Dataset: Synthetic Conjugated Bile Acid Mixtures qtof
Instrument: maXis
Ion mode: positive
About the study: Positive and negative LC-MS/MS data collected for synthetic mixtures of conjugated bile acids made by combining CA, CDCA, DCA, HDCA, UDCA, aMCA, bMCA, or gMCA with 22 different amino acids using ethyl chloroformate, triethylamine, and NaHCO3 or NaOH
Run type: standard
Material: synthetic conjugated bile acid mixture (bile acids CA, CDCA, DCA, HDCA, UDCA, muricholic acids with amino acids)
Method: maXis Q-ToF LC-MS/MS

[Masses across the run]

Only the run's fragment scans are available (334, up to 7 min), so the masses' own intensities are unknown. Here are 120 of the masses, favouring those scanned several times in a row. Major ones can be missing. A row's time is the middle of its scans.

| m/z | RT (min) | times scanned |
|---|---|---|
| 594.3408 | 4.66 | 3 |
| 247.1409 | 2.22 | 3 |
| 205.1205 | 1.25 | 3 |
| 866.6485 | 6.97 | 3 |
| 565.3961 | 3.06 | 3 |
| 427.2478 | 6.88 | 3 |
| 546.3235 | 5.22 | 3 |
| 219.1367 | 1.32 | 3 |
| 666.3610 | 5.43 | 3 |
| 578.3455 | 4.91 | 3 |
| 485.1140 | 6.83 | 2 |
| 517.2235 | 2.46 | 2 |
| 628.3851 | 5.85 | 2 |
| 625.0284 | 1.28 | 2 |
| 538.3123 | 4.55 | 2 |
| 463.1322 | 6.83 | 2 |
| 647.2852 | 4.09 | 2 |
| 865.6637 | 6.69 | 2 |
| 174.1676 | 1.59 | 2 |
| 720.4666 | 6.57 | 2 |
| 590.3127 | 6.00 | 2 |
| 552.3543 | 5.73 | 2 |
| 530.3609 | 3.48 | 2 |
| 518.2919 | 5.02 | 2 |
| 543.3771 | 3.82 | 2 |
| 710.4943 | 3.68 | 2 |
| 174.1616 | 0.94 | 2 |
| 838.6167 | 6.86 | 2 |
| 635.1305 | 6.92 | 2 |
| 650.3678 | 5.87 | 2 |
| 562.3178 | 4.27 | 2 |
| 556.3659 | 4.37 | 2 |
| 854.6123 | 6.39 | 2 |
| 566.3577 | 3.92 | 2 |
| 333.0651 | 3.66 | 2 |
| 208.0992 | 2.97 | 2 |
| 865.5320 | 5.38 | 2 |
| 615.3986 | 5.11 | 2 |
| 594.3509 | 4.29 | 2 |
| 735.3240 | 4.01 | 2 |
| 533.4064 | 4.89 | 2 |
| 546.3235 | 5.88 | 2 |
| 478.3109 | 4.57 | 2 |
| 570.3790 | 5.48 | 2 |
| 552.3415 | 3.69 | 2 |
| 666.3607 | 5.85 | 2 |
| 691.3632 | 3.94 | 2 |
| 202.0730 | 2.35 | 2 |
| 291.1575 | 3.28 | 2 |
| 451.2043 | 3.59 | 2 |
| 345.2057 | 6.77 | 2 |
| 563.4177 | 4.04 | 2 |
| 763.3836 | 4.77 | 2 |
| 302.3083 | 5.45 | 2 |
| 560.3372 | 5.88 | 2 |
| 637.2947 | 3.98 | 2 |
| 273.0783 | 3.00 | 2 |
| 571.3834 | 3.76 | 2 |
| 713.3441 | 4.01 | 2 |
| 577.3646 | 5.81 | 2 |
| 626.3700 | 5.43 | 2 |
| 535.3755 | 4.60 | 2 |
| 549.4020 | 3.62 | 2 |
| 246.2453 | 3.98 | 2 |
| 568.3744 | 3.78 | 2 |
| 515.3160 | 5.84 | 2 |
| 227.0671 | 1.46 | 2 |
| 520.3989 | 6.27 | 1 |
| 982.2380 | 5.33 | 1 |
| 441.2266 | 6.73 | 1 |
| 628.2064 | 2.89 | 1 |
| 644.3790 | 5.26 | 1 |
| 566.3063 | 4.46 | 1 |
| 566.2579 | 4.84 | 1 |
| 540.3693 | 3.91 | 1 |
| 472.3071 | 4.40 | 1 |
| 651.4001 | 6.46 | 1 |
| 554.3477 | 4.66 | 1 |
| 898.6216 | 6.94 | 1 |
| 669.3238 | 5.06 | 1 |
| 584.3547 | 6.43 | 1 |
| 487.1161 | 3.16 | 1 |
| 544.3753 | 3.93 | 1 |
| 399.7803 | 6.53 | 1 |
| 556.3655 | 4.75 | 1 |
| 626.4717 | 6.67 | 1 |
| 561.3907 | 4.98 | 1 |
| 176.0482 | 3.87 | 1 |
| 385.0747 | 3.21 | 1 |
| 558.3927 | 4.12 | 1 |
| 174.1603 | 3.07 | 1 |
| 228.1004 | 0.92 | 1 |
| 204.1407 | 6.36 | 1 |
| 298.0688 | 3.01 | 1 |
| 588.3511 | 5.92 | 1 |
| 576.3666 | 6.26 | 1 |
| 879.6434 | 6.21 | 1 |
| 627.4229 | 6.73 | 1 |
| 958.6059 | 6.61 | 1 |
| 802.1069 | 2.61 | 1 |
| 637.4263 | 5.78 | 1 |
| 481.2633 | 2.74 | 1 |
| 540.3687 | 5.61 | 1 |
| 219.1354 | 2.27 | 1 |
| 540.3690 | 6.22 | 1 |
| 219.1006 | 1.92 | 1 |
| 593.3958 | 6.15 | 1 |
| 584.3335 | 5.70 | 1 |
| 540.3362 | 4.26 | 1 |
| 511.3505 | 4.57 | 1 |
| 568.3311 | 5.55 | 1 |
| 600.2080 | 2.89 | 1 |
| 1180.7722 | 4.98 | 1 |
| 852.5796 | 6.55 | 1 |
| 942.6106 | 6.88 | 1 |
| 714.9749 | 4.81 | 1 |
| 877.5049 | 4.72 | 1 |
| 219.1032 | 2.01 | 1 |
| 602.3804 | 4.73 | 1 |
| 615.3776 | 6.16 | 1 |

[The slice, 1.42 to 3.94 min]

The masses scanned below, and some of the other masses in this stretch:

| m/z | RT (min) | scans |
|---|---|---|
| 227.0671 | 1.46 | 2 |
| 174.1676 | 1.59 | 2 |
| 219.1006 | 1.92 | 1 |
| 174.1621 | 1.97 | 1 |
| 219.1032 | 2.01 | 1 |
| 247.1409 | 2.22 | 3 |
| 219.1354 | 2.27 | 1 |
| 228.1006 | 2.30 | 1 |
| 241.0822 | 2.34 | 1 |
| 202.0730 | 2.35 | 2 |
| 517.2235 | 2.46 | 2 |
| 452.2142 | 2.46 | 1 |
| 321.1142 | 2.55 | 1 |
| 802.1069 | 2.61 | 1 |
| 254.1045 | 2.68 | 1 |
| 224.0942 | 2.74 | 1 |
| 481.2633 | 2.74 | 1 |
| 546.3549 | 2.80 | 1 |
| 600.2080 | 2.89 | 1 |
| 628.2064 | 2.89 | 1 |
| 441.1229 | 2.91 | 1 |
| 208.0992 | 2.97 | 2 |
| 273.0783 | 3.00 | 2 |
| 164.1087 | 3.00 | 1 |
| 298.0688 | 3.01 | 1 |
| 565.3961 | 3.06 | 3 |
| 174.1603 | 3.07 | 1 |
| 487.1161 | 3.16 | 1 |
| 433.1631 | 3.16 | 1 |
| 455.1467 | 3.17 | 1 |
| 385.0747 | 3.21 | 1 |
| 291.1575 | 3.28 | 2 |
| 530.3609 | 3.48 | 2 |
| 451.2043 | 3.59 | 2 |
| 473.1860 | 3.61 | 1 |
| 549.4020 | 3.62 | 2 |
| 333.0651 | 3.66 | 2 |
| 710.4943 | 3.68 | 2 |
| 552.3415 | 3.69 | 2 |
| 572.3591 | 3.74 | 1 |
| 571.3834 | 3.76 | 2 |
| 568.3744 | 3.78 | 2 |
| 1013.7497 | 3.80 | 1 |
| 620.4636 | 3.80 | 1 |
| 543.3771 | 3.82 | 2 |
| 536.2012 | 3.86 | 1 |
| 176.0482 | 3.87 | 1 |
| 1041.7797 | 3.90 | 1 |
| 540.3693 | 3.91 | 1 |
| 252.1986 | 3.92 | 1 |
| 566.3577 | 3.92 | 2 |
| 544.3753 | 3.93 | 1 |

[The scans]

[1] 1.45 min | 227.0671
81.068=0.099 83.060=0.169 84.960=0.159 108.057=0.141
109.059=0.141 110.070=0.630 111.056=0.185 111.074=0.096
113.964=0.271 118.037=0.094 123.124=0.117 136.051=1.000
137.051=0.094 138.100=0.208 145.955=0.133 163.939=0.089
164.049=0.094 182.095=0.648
Fragments with one fitting formula: 111.056 C5H7N2O+, 83.060 C4H7N2+. No confident formula. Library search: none.

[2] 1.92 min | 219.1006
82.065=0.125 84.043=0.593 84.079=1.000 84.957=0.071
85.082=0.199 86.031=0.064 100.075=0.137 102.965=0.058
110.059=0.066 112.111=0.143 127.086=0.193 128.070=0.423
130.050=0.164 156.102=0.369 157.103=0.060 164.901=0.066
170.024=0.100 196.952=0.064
Fragments with one fitting formula: 82.065 C5H8N+. No confident formula. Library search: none.

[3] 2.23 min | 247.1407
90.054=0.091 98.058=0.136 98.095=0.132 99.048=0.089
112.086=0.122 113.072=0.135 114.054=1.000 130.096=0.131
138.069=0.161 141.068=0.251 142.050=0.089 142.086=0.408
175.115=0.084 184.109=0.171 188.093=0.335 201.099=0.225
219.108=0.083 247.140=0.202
Ion C9H19N4O4+, likely [M+H]+ of C9H18N4O4; structure open. Likely class: Carboxylic acids and derivatives.
Fragment ions:
- 247.140 = C9H19N4O4+ precursor
- 201.099 = C7H13N4O3+
- 188.093 = C8H14NO4+
- 184.109 = C8H14N3O2+
- 142.086 = C7H12NO2+
- 142.050 = C6H8NO3+
- 113.072 = C5H9N2O+
- 90.054 = C3H8NO2+
Structure candidates for C9H18N4O4 [M+H]+, most likely first:
- CCOC(=O)NC(CCCN=C(N)N)C(=O)O: 11%
- CC(O)C(=O)NC(CCCNC(=N)N)C(=O)O (in silico): 4%
- 3-hydroxypropionyl arginine, N=C(NCCCC(N)C(=O)O)NC(=O)CCO: 4%
- not listed: 81%

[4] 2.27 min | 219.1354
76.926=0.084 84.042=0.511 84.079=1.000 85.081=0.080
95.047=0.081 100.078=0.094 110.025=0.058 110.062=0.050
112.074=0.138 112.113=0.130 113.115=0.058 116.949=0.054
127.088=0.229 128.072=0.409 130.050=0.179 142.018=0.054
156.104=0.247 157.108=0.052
Ion formula probably C9H19N2O4+. The call may need more than this one scan.

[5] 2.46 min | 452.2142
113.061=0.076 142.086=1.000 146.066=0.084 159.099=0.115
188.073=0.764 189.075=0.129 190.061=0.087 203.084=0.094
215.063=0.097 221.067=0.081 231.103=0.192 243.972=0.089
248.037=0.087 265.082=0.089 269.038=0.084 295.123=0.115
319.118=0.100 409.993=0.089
Fragments with one fitting formula: 113.061 C6H9O2+. No confident formula. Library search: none.

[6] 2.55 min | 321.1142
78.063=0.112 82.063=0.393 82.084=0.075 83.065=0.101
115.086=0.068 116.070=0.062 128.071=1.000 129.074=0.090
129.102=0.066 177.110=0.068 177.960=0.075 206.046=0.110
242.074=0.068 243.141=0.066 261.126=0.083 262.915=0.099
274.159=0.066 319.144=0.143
Fragments with one fitting formula: 116.070 C5H10NO2+, 115.086 C5H11N2O+. No confident formula. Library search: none.

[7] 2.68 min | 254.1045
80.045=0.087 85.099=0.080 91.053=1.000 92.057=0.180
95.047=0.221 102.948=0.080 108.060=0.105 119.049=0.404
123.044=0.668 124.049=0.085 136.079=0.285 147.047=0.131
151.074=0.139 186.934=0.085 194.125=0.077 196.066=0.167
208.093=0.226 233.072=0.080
No confident formula. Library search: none.

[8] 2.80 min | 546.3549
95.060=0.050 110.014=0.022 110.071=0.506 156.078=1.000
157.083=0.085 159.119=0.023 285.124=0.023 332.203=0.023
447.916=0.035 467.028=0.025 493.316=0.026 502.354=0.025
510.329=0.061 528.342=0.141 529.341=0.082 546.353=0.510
Level 2: His-bMCA | C30H47N3O6 | [M+H]+ | CC(CCC(=O)NC(Cc1c[nH]cn1)C(=O)O)C1CCC2C3C(O)C(O)C4CC(O)CCC4(C)C3CCC12C.
Fragment ions:
- 546.353 = C30H48N3O6+ precursor
- 156.078 = C6H10N3O2+ (piece *NC(Cc1c[nH]cn1)C(=O)O)
- 110.071 = C5H8N3+ histidine immonium

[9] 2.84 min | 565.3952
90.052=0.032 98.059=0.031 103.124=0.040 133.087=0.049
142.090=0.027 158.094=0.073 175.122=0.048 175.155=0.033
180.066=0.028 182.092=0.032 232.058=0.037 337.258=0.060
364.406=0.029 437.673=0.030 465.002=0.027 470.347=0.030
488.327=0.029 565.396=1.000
Fragments with one fitting formula: 133.087 C6H13O3+, 103.124 C5H15N2+. Often a marker: 133.087 (polyethylene glycol unit); isomers are possible. No confident formula. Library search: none.

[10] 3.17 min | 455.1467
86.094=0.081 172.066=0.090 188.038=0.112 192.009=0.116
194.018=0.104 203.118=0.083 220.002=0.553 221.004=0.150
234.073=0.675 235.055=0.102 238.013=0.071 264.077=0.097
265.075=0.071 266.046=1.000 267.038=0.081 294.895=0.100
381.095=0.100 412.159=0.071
No confident formula. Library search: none.

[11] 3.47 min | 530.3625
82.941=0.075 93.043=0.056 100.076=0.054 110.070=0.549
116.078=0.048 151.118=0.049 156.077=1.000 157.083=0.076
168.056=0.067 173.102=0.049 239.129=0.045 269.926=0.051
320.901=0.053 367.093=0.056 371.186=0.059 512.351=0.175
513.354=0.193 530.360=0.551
Ion formula probably C30H48N3O5+. A better scan would help confirm this.
Fragment ions:
- 530.360 = C30H48N3O5+ precursor
- 512.351 = C30H46N3O4+
- 371.186 = C22H27O5+
- 239.129 = C13H19O4+
- 168.056 = C10H6N3+
- 156.077 = C6H10N3O2+
- 100.076 = C5H10NO+

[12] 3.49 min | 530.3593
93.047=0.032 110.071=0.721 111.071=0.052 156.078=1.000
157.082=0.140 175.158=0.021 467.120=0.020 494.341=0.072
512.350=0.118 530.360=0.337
Neutral formula C30H47N3O5 ([M+H]+); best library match His-CDCA, SMILES CC(CCC(=O)NC(Cc1c[nH]cn1)C(=O)O)C1CCC2C3C(O)CC4CC(O)CCC4(C)C3CCC12C.
Fragment ions:
- 512.350 = C30H46N3O4+
- 494.341 = C30H44N3O3+
- 156.078 = C6H10N3O2+
- 110.071 = C5H8N3+

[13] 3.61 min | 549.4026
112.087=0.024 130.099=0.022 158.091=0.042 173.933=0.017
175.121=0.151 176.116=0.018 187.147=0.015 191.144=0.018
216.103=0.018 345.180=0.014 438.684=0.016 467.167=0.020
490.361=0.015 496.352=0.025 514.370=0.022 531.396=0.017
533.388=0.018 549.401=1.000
Ion C30H53N4O5+, likely [M+H]+ of C30H52N4O5; structure open. Likely class: Steroids and steroid derivatives.
Fragment ions:
- 549.401 = C30H53N4O5+ precursor
- 216.103 = C13H14NO2+
- 191.144 = C13H19O+
- 130.099 = C5H12N3O+
- 112.087 = C5H10N3+
Structure candidates for C30H52N4O5 [M+H]+, most likely first:
- Arg-UDCA, CC(CCC(=O)NC(CCCNC(=N)N)C(=O)O)C1CCC2C3C(O)CC4CC(O)CCC4(C)C3CCC12C: 7%
- Arg-DCA, CC(CCC(=O)NC(CCCNC(=N)N)C(=O)O)C1CCC2C3CCC4CC(O)CCC4(C)C3CC(O)C12C: 3%
- not listed: 90%

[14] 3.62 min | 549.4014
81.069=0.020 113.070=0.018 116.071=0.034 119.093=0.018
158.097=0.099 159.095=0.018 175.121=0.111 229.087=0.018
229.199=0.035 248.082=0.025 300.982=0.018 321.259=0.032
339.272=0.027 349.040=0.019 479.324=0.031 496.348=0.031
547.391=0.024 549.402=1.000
Likely Arg-UDCA, CC(CCC(=O)NC(CCCNC(=N)N)C(=O)O)C1CCC2C3C(O)CC4CC(O)CCC4(C)C3CCC12C or a close isomer (C30H52N4O5, [M+H]+).

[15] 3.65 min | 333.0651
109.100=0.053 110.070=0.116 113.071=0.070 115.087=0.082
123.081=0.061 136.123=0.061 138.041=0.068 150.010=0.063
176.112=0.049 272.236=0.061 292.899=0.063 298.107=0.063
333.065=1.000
Ion formula probably C12H14N4NaO4S+. Another ion of the same compound would help confirm this.

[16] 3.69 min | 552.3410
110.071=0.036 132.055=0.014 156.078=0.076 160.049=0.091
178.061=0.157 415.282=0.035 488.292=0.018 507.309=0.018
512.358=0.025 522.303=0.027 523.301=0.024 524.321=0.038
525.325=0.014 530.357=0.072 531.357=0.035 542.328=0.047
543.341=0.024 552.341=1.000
[M+Na]+ of C30H47N3O5: His-CDCA, CC(CCC(=O)NC(Cc1cnc[nH]1)C(=O)O)C1CCC2C3C(O)CC4CC(O)CCC4(C)C3CCC12C, or an isomer much like it.
Fragment ions:
- 552.341 = C30H47N3NaO5+ precursor
- 178.061 = C8H8N3O2+
- 160.049 = C6H7N3NaO+
- 110.071 = C5H8N3+

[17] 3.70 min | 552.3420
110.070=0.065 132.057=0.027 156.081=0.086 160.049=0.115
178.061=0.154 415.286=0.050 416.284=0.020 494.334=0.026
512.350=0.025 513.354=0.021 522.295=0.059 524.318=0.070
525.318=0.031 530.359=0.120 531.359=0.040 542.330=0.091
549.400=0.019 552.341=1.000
[M+Na]+ of C30H47N3O5: His-CDCA, CC(CCC(=O)NC(Cc1cnc[nH]1)C(=O)O)C1CCC2C3C(O)CC4CC(O)CCC4(C)C3CCC12C, or an isomer much like it.
Fragment ions:
- 552.341 = C30H47N3NaO5+ precursor
- 525.318 = C28H44N3NaO5+•
- 522.295 = C28H41N3NaO5+
- 415.286 = C26H39O4+
- 178.061 = C8H8N3O2+
- 160.049 = C6H7N3NaO+
- 156.081 = C11H10N+
- 132.057 = C7H6N3+

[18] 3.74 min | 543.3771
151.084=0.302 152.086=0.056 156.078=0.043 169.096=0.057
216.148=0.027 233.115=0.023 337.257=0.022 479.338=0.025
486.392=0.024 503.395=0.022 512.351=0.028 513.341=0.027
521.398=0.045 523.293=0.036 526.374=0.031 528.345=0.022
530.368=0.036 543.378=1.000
Ion formula probably C30H52N2NaO5+.
Fragment ions:
- 543.378 = C30H52N2NaO5+ precursor
- 526.374 = C30H51N2NaO4+•
- 169.096 = C6H14N2NaO2+
- 156.078 = C9H11NNa+
- 151.084 = C6H12N2NaO+
Structure candidates for C30H52N2O5 [M+Na]+, most likely first:
- CC(CCC(=O)NCCCCC(N)C(=O)O)C1CCC2C3CCC4CC(O)CCC4(C)C3CC(O)C12C: 8%
- CC(CCC(=O)NCCCCC(N)C(=O)O)C1CCC2C3CC(O)C4CC(O)CCC4(C)C3CCC12C (in silico): 3%
- not listed: 89%

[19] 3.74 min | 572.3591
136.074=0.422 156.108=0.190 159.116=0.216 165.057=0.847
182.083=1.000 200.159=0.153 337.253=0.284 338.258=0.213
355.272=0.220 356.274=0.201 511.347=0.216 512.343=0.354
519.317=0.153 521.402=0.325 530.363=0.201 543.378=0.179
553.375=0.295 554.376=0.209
Ion formula C33H50NO7+; adduct and structure open.

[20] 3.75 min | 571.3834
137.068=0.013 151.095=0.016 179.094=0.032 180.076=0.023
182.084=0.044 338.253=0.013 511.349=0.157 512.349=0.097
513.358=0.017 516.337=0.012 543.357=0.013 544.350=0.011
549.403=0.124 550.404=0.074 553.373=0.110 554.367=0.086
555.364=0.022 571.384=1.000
Ion formula probably C30H52N4NaO5+. Another ion of the same compound would help confirm this.

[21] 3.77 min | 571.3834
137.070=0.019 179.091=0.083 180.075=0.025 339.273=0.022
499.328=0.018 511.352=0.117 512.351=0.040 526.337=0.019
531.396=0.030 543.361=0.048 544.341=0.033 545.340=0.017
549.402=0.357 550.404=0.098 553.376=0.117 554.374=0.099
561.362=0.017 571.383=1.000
Ion formula probably C30H52N4NaO5+. Another ion of the same compound would help confirm this.

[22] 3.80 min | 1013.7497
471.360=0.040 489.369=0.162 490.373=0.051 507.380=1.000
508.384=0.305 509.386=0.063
Ion formula probably C58H101N4O10+. Another ion of the same compound would help confirm this.
Fragment ions:
- 507.380 = C29H51N2O5+
- 489.369 = C29H49N2O4+

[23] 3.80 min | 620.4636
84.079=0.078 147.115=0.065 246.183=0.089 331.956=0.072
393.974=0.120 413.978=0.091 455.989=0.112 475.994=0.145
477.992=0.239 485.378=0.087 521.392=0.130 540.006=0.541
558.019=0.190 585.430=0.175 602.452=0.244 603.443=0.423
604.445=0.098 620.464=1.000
Ion C35H62N3O6+, likely [M+H]+ of C35H61N3O6; structure open.

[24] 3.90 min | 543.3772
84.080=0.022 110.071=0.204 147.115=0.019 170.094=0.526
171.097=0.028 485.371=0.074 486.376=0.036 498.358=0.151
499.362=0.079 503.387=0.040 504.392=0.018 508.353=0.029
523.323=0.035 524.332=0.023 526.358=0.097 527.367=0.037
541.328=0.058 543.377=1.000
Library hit: Lys-CDCA; C30H52N2O5; [M+Na]+; CC(CCC(=O)NC(CCCCN)C(=O)O)C1CCC2C3C(O)CC4CC(O)CCC4(C)C3CCC12C.
Fragment ions:
- 543.377 = C30H52N2NaO5+ precursor
- 503.387 = C30H51N2O4+
- 498.358 = C29H49NNaO4+
- 485.371 = C28H50N2NaO3+

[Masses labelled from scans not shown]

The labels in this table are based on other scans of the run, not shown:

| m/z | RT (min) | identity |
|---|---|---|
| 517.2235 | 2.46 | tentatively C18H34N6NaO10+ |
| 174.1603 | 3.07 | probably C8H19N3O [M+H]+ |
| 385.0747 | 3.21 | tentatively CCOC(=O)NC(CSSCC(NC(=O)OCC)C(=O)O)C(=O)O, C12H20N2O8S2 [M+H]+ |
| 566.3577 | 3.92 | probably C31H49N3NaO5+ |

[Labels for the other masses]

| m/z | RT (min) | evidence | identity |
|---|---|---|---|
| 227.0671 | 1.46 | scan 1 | no label |
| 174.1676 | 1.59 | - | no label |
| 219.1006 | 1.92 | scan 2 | no label |
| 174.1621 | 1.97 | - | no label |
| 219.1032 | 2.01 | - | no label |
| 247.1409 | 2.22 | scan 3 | probably C9H18N4O4 [M+H]+ |
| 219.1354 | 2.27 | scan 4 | tentatively C9H19N2O4+ |
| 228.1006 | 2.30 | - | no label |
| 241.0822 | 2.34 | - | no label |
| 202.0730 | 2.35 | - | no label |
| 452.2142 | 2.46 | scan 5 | no label |
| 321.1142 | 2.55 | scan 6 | no label |
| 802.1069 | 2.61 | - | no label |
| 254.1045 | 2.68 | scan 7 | no label |
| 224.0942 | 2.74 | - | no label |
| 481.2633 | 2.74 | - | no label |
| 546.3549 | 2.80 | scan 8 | putatively His-bMCA, C30H47N3O6 [M+H]+ |
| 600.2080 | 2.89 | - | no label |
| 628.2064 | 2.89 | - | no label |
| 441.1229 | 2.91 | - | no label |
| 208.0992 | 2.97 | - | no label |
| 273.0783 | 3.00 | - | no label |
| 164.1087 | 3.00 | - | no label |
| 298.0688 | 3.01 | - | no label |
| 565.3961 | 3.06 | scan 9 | no label |
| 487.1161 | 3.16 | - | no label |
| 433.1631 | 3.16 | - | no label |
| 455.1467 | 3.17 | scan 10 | no label |
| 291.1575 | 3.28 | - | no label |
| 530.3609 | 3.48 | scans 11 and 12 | putatively His-CDCA, C30H47N3O5 [M+H]+ |
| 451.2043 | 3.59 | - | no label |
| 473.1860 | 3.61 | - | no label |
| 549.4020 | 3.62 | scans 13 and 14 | likely Arg-UDCA or an isomer, C30H52N4O5 [M+H]+ |
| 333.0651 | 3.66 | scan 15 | tentatively C12H14N4NaO4S+ |
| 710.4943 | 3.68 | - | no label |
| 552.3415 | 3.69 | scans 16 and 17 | His-CDCA or an isomer, C30H47N3O5 [M+Na]+ |
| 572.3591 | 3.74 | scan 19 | probably C33H50NO7+ |
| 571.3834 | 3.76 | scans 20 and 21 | tentatively C30H52N4NaO5+ |
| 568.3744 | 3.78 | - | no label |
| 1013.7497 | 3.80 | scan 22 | tentatively C58H101N4O10+ |
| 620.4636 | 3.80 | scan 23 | probably C35H61N3O6 [M+H]+ |
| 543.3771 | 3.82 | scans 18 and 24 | putatively Lys-CDCA, C30H52N2O5 [M+Na]+ |
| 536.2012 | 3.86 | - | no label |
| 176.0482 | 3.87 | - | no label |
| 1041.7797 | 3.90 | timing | probably [2M+H]+ of the molecule that gives 543.3771 (putatively Lys-CDCA) |
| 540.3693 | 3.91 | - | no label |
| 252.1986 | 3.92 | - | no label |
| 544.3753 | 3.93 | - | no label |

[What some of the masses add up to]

- At 3.82 min, 2 masses probably come from one molecule, putatively Lys-CDCA (C30H52N2O5): 543.3771 [M+Na]+ and 1041.7797 [2M+H]+.